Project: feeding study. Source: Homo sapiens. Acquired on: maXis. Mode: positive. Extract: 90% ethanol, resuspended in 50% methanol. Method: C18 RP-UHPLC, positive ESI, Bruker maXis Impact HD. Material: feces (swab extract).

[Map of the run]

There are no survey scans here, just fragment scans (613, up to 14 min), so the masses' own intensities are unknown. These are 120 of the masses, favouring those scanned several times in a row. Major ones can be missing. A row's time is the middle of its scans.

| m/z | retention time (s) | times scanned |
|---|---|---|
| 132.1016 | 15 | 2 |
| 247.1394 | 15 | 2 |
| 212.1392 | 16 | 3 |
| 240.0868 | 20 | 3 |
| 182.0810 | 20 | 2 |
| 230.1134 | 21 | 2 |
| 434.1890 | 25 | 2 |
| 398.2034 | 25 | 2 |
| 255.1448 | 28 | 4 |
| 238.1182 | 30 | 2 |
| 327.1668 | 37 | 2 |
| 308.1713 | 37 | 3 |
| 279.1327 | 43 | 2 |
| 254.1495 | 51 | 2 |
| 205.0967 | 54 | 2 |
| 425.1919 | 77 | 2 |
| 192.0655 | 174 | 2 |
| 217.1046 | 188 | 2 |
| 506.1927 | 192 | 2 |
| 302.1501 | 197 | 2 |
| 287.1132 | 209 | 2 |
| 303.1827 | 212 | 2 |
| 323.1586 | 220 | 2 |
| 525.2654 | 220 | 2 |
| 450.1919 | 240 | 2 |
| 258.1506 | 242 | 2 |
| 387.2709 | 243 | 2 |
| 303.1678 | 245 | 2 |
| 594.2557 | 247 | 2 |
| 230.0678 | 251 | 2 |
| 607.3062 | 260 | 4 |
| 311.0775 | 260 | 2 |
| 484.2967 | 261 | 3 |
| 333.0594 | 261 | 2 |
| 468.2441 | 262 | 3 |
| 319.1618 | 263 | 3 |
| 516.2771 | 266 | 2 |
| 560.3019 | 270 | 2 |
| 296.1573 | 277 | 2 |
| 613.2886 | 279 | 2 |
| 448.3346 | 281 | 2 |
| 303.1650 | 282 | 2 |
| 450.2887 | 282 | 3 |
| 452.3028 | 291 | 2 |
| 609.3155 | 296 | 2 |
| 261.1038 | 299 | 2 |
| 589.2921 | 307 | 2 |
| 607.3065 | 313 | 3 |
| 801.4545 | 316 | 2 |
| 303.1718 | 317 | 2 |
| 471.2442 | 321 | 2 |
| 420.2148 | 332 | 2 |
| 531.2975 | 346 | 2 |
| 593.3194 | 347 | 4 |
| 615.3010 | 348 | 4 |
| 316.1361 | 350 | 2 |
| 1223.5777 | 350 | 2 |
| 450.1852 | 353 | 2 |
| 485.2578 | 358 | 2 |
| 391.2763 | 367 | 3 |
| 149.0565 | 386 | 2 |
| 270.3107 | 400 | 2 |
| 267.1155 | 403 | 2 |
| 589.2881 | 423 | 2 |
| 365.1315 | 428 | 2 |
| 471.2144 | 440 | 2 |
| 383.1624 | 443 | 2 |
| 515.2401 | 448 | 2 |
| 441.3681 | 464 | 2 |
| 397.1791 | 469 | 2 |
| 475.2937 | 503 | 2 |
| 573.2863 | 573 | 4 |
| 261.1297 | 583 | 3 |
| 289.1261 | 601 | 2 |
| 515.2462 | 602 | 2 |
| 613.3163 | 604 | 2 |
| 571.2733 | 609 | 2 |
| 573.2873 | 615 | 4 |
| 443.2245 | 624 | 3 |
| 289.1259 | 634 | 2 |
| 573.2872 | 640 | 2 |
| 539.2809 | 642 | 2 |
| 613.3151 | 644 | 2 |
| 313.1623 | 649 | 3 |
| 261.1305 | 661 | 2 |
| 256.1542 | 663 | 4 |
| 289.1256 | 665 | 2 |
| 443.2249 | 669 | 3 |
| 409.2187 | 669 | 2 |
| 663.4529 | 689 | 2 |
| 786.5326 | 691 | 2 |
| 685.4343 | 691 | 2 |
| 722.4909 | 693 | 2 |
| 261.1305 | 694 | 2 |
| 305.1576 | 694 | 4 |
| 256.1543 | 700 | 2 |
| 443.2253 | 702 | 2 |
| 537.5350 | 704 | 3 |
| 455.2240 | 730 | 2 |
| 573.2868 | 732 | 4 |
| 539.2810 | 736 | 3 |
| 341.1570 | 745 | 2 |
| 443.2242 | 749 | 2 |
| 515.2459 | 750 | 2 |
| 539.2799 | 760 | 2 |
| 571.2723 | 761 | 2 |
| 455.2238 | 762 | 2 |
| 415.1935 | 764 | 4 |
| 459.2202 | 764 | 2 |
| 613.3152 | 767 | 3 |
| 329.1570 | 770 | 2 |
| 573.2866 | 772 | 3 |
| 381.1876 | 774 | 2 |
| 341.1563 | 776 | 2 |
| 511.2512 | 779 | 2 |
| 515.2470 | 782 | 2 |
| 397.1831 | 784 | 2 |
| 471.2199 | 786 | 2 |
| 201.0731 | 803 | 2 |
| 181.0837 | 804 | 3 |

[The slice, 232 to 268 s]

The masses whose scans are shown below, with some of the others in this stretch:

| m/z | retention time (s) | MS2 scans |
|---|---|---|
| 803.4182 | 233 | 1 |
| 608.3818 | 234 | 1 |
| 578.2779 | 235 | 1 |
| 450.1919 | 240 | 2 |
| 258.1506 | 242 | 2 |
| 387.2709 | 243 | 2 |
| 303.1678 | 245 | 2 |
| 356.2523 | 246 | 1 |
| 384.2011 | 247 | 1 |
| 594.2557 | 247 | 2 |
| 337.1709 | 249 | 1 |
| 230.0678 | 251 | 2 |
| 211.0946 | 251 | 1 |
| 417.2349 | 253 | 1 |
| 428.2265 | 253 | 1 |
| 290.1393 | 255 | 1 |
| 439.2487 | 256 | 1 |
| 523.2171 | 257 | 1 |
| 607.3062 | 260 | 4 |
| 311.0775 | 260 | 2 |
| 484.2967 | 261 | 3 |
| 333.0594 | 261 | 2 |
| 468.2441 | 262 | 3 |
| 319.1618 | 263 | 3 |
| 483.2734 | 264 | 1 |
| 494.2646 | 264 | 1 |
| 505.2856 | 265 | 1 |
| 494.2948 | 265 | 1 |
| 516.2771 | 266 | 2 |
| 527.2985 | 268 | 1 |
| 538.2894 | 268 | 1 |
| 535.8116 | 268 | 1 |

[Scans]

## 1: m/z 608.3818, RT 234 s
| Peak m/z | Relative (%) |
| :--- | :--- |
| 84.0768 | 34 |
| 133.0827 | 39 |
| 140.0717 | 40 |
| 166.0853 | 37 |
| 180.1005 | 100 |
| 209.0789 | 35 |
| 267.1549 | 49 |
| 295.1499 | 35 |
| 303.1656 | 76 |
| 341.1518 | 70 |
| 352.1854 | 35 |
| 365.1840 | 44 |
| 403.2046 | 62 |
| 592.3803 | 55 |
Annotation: Tentative composition C26H58NO14+. A better scan would help confirm this.

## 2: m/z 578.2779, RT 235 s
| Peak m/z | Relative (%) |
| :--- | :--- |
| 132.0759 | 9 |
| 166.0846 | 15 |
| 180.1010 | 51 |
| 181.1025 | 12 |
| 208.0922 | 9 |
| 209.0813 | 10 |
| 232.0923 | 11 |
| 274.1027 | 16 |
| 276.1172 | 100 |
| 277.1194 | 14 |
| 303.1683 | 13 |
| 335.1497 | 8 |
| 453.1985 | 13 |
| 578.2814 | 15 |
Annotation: Unassigned.

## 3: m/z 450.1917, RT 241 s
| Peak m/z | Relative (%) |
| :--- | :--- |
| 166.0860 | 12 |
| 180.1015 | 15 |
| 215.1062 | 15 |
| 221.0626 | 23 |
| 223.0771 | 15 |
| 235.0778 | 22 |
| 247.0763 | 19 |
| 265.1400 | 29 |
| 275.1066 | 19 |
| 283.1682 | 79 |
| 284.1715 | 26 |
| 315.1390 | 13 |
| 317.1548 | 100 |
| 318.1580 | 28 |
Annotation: Ion C23H32NO6S+, likely [M+H]+ of C23H31NO6S; structure open. (p = 0.82).
Fragment ions:
  283.1682 C19H23O2+ (loss of C4H9NO4S)
  221.0626 C12H13O2S+
  215.1062 C14H15O2+
  180.1015 C10H14NO2+
  166.0860 C9H12NO2+

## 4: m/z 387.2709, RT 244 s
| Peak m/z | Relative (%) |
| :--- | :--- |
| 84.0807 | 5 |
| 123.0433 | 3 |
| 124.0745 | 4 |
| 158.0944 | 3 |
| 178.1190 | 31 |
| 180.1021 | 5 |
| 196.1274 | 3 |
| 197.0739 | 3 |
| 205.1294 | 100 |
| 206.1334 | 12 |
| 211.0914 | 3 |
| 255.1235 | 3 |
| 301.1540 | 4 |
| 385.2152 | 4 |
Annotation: Composition C20H36N4NaO2+; not identified further. (p = 0.98).
Fragment ions:
  205.1294 C10H18N2NaO+ (loss of C10H18N2O)
  180.1021 C10H14NO2+
  84.0807 C5H10N+

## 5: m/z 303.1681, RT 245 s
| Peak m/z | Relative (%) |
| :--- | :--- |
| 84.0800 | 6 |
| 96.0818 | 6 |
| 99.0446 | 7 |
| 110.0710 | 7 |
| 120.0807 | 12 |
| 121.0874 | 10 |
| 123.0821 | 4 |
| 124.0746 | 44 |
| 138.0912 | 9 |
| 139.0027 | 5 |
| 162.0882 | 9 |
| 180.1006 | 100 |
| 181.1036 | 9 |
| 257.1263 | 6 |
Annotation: Tentative composition C17H23N2O3+. This spectrum alone may not be enough to confirm it. (p = 0.57).
Structure candidates for C17H22N2O3 [M+H]+, most likely first:
  CCC1=C(C)C(=O)NC1=Cc1[nH]c(C)c(CCC(=O)O)c1C (11%)
  something else (89%)
Fragment ions:
  257.1263 C15H17N2O2+ (loss of C2H6O)
  180.1006 C10H14NO2+ (loss of C7H9NO)
  138.0912 C8H12NO+ (loss of C9H11NO2)
  124.0746 C7H10NO+ (loss of C10H13NO2)
  121.0874 C5H13O3+ (loss of C12H10N2)
  120.0807 C8H10N+ (loss of C9H13NO3)
  99.0446 C5H7O2+
  96.0818 C6H10N+
  84.0800 C5H10N+

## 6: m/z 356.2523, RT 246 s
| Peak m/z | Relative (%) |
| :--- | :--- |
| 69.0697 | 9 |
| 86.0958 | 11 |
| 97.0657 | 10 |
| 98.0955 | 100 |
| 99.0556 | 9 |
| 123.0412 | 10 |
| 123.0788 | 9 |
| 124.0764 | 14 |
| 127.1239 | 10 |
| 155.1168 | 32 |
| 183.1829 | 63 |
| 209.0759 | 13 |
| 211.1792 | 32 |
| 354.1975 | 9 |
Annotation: Ion C18H34N3O4+, likely [M+H]+ of C18H33N3O4; structure open. A better scan would help confirm this. (p = 0.71).
Fragment ions:
  211.1792 C12H23N2O+ (loss of C6H11NO3)
  155.1168 C8H15N2O+
  127.1239 C7H15N2+
  124.0764 C7H10NO+
  99.0556 C4H7N2O+
  98.0955 C6H12N+
  97.0657 C6H9O+
  86.0958 C5H12N+
  69.0697 C5H9+

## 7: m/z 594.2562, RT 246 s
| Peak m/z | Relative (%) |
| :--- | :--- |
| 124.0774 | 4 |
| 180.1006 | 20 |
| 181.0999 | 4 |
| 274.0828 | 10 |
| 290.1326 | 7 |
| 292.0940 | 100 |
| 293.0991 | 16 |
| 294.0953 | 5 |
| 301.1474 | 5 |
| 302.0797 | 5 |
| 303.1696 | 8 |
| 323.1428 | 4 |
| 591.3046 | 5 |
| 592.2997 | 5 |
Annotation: Candidate ion formulas, none certain: C29H40NO12+ 0.11.

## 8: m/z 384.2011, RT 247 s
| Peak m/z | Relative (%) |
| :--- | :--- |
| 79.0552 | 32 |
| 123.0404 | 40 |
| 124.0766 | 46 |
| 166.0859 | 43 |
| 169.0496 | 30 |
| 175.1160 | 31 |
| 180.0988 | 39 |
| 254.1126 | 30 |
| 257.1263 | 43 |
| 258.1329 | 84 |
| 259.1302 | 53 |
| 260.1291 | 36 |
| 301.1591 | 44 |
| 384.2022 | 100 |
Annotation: Low-mass fragments fit 79.0552 C6H7+.

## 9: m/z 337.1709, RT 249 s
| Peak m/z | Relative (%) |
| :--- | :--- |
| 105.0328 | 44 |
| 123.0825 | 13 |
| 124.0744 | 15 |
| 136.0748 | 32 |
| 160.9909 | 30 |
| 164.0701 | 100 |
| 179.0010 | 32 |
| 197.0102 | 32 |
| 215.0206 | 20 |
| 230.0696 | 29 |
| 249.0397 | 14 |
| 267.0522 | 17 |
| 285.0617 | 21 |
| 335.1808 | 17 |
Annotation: Not annotated.

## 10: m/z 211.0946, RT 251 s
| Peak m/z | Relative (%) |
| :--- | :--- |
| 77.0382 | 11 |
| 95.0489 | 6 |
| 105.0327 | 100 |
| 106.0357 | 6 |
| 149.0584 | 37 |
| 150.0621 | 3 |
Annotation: [M+H]+ of C11H14O4, probably 2-(2-Hydroxyethoxy)ethyl benzoate, O=C(OCCOCCO)c1ccccc1. (p = 0.75).
Structure candidates for C11H14O4 [M+H]+, most likely first:
  2-(2-Hydroxyethoxy)ethyl benzoate, O=C(OCCOCCO)c1ccccc1 (75%)
  something else (25%)
Fragment ions:
  149.0584 C9H9O2+ (piece *CCOC(=O)c1ccccc1)
  105.0327 C7H5O+ benzoyl
  95.0489 C6H7O+ (loss of C5H8O3)
  77.0382 C6H5+ phenyl

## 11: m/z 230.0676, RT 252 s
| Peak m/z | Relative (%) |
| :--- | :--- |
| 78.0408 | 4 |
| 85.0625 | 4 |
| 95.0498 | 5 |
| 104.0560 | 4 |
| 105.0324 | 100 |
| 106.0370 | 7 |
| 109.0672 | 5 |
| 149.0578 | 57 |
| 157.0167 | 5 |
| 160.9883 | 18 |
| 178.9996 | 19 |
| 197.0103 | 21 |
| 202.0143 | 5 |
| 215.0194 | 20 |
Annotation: Not annotated.

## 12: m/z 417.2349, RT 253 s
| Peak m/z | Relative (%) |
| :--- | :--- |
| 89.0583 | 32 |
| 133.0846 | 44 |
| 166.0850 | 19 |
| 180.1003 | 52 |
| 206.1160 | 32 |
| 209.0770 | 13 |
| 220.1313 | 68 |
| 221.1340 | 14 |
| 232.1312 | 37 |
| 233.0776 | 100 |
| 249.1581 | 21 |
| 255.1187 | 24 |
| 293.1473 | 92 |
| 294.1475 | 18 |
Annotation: Low-mass fragments fit 89.0583 C4H9O2+.

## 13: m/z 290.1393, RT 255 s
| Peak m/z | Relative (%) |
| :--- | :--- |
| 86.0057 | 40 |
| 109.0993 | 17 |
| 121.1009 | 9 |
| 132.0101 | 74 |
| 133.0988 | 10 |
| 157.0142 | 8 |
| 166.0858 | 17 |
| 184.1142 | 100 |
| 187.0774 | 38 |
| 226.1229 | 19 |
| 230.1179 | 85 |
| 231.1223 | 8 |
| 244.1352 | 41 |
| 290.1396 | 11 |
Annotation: Tentative composition C13H24NO4S+. (p = 0.71).
Fragment ions:
  290.1396 precursor
  244.1352 C12H22NO2S+ (loss of CH2O2)
  187.0774 C9H15O2S+ (loss of C4H9NO2)
  184.1142 C10H18NS+ (loss of C3H6O4)
  166.0858 C9H12NO2+
  132.0101 C4H6NO2S+ (loss of C9H18O2)
  121.1009 C9H13+ (loss of C4H11NO4S)
  86.0057 C3H4NS+

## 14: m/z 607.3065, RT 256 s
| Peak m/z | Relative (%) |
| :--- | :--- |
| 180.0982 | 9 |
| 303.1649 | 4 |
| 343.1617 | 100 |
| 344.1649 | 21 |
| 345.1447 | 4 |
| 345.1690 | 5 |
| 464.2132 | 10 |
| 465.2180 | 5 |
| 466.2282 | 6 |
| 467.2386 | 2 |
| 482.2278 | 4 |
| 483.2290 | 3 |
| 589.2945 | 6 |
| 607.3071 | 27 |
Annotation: Ion C33H43N4O7+, likely [M+H]+ of C33H42N4O7; structure open. (p = 0.83). Class: Tetrapyrroles and derivatives.
Fragment ions:
  607.3071 precursor
  464.2132 C26H30N3O5+ (loss of C7H13NO2)
  180.0982 C5H14N3O4+

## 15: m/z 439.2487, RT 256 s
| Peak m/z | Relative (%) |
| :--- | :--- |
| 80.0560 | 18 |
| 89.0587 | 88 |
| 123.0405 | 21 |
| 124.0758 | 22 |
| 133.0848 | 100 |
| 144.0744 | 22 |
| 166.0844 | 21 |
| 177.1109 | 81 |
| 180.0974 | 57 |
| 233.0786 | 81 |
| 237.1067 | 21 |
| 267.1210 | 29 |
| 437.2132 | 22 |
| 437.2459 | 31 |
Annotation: Low-mass fragments fit 89.0587 C4H9O2+.

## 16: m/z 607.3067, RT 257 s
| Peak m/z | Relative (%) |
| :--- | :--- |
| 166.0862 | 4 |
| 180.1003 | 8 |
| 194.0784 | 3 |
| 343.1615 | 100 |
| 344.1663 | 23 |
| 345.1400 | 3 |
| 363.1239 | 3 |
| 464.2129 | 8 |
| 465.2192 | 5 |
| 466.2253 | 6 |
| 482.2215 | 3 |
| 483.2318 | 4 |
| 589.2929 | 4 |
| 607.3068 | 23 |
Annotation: Ion C33H43N4O7+, likely [M+H]+ of C33H42N4O7; structure open. A better scan would help confirm this. (p = 0.78).
Fragment ions:
  607.3068 precursor
  483.2318 C30H31N2O4+
  465.2192 C30H29N2O3+
  343.1615 C14H23N4O6+

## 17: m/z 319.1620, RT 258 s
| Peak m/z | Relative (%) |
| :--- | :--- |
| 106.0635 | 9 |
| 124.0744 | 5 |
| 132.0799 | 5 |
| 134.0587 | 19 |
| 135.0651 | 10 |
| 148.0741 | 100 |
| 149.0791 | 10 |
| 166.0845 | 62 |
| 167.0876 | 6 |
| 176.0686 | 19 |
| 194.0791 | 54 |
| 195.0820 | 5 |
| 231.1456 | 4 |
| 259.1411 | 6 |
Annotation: Ion C17H23N2O4+, likely [M+H]+ of C17H22N2O4; structure open. (p = 0.88).
Fragment ions:
  194.0791 C10H12NO3+ (loss of C7H11NO)
  166.0845 C9H12NO2+ (loss of C8H11NO2)
  148.0741 C9H10NO+ (loss of C8H13NO3)
  135.0651 C5H11O4+ (loss of C12H12N2)
  134.0587 C8H8NO+ (loss of C9H15NO3)
  132.0799 C9H10N+ (loss of C8H13NO4)
  124.0744 C7H10NO+ (loss of C10H13NO3)
  106.0635 C7H8N+

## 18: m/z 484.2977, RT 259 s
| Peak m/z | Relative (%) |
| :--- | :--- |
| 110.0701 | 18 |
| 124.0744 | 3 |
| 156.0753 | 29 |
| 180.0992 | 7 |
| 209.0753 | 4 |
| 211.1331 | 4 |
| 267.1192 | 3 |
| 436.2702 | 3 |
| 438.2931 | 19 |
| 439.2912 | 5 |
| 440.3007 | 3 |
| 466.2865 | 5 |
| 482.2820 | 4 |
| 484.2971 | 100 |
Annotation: Tentative composition C24H42N3O7+. (p = 0.66).
Fragment ions:
  484.2971 precursor
  466.2865 C24H40N3O6+ (loss of H2O)
  438.2931 C23H40N3O5+ (loss of CH2O2)
  267.1192 C9H19N2O7+
  211.1331 C12H19O3+
  156.0753 C6H10N3O2+
  124.0744 C7H10NO+
  110.0701 C5H8N3+

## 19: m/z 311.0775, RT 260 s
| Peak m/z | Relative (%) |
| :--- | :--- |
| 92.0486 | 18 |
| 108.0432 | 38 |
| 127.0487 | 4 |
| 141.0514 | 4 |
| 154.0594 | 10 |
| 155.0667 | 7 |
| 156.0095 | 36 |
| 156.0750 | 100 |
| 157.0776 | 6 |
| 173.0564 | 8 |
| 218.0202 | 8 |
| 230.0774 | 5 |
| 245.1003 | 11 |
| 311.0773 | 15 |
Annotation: Tentative composition C12H15N4O4S+. A better scan would help confirm this. Much of the strong signal is not assigned to this ion.

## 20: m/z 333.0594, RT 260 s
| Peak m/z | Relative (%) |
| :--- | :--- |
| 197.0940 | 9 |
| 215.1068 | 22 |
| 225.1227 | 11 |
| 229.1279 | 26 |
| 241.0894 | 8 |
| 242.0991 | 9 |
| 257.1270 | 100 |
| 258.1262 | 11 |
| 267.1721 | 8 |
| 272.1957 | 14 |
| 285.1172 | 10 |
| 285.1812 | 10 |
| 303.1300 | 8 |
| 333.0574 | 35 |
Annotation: Tentative composition C12H14N4NaO4S+. Another ion of the same compound would help confirm this. Much of the strong signal is not assigned to this ion.

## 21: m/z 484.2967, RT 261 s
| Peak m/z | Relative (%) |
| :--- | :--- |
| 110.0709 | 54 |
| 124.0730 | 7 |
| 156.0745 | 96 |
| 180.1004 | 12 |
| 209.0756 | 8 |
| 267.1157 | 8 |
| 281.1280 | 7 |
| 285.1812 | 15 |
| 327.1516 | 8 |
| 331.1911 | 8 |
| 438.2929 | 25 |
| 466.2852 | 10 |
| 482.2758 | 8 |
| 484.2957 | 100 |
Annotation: Neutral losses: H2O to 466.2852, CH2O2 to 438.2929.

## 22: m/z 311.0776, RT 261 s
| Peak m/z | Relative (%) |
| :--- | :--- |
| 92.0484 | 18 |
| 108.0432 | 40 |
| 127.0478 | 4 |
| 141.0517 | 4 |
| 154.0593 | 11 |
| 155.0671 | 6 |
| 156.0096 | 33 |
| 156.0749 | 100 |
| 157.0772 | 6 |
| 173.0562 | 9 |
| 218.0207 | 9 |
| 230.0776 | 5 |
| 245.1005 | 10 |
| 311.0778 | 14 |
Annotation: Tentative composition C12H15N4O4S+. A better scan would help confirm this. Much of the strong signal is not assigned to this ion.

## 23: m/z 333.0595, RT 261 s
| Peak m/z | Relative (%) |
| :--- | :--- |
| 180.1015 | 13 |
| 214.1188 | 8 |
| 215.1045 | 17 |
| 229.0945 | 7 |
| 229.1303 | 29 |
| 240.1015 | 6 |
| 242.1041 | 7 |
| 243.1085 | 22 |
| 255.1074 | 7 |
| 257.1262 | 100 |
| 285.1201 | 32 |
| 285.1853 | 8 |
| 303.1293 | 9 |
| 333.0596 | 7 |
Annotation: Tentative composition C12H14N4NaO4S+. Another ion of the same compound would help confirm this. Much of the strong signal is not assigned to this ion.

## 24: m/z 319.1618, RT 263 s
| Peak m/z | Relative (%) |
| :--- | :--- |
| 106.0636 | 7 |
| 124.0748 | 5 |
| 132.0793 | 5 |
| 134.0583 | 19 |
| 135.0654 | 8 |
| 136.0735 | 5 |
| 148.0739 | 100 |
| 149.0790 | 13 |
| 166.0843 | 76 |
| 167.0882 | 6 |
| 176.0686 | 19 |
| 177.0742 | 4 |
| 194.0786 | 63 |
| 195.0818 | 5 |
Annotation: Ion C17H23N2O4+, likely [M+H]+ of C17H22N2O4; structure open. Much of the strong signal is not assigned to this ion.

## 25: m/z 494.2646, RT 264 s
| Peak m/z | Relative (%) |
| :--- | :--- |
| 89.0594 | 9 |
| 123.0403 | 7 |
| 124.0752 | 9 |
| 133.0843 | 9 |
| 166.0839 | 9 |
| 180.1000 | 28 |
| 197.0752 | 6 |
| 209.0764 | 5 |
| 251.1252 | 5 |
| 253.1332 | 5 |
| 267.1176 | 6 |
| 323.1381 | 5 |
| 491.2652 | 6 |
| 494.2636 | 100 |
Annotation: Low-mass fragments fit 89.0594 C4H9O2+.

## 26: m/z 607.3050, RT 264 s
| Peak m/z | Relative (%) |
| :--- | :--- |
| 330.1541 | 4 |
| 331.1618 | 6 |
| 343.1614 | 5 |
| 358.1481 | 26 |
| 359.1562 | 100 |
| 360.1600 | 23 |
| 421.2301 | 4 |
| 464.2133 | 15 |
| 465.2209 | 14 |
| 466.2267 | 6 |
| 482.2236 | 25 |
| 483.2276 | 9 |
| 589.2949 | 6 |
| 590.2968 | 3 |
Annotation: Ion C33H43N4O7+, likely [M+H]+ of C33H42N4O7; structure open. (p = 0.93). Class: Tetrapyrroles and derivatives.
Fragment ions:
  482.2236 C26H32N3O6+ (loss of C7H11NO)
  465.2209 C30H29N2O3+
  464.2133 C26H30N3O5+ (loss of C7H13NO2)
  359.1562 C14H23N4O7+
  343.1614 C14H23N4O6+
  330.1541 C15H24NO7+

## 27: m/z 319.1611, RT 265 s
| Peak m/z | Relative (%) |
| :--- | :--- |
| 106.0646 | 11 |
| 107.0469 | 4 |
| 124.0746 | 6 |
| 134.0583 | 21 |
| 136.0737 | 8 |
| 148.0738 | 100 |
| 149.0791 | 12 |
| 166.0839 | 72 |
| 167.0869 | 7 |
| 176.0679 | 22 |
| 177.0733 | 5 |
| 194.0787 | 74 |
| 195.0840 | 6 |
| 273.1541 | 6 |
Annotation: Candidate ion formulas, none certain: C12H23N4O6+ 0.28.

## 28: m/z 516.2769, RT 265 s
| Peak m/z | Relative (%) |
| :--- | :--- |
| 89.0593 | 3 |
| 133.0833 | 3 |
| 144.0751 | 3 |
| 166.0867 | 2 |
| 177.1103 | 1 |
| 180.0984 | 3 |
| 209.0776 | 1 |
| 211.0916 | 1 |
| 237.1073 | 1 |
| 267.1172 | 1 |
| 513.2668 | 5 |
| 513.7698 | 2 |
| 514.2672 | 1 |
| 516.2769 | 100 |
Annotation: Low-mass fragments fit 144.0751 C5H10N3O2+, 89.0593 C4H9O2+.

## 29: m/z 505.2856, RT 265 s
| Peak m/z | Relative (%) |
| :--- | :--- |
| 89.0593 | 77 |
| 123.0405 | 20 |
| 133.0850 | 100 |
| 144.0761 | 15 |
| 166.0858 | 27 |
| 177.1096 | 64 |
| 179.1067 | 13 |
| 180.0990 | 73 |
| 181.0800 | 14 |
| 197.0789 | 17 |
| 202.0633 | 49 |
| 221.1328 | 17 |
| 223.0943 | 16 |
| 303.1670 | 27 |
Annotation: Composition C21H45O13+; not identified further. A better scan would help confirm this. (p = 0.90).
Fragment ions:
  223.0943 C12H15O4+
  221.1328 C17H17+
  179.1067 C11H15O2+
  133.0850 C6H13O3+
  89.0593 C4H9O2+

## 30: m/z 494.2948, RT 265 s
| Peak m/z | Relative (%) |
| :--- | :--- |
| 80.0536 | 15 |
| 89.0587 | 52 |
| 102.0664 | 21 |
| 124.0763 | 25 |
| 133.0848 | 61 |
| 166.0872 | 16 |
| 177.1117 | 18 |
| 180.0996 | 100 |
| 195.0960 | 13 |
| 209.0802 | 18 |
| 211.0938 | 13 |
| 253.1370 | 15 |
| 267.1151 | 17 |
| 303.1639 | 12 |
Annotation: Tentative composition C27H44NO5S+. A better scan would help confirm this. (p = 0.78).
Fragment ions:
  303.1639 C15H27O4S+ (loss of C12H17NO)
  267.1151 C21H15+
  166.0872 C9H12NO2+
  124.0763 C7H10NO+

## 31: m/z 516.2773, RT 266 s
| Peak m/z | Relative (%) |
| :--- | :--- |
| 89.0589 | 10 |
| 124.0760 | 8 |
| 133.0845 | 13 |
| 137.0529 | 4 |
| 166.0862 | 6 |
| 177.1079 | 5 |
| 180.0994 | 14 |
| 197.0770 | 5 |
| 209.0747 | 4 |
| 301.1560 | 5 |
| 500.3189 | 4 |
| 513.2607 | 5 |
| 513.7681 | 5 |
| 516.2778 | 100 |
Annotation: Low-mass fragments fit 89.0589 C4H9O2+.

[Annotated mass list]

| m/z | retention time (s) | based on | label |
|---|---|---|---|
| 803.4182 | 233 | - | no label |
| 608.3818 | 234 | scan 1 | tentatively C26H58NO14+ |
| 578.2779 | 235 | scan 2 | no label |
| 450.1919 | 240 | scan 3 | probably C23H31NO6S [M+H]+ |
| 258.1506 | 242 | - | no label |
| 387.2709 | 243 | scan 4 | C20H36N4NaO2+ |
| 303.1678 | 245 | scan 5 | tentatively C17H23N2O3+ |
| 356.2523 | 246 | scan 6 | probably C18H33N3O4 [M+H]+ |
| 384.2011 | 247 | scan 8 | no label |
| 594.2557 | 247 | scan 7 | no label |
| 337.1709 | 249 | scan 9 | no label |
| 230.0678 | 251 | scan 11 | no label |
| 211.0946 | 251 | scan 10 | likely 2-(2-Hydroxyethoxy)ethyl benzoate, C11H14O4 [M+H]+, usually a lab contaminant |
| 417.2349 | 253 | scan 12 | no label |
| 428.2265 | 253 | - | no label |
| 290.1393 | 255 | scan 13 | tentatively C13H24NO4S+ |
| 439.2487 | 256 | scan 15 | no label |
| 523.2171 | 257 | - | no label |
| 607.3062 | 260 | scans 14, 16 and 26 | probably C33H42N4O7 [M+H]+ |
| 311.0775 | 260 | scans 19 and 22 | tentatively C12H15N4O4S+ (the spectrum may be mixed) |
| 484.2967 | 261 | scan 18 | tentatively C24H42N3O7+ |
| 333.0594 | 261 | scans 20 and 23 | tentatively C12H14N4NaO4S+ (the spectrum may be mixed) |
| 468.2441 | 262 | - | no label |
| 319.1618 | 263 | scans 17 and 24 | probably C17H22N2O4 [M+H]+ |
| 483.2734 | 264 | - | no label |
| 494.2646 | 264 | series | probably an ethoxylated polymer, in a series with steps of C2H4O |
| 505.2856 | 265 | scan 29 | probably C21H45O13+ |
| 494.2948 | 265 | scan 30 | tentatively C27H44NO5S+ |
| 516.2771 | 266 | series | probably an ethoxylated polymer, in a series with steps of C2H4O |
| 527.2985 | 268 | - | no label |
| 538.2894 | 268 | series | probably an ethoxylated polymer, in a series with steps of C2H4O |
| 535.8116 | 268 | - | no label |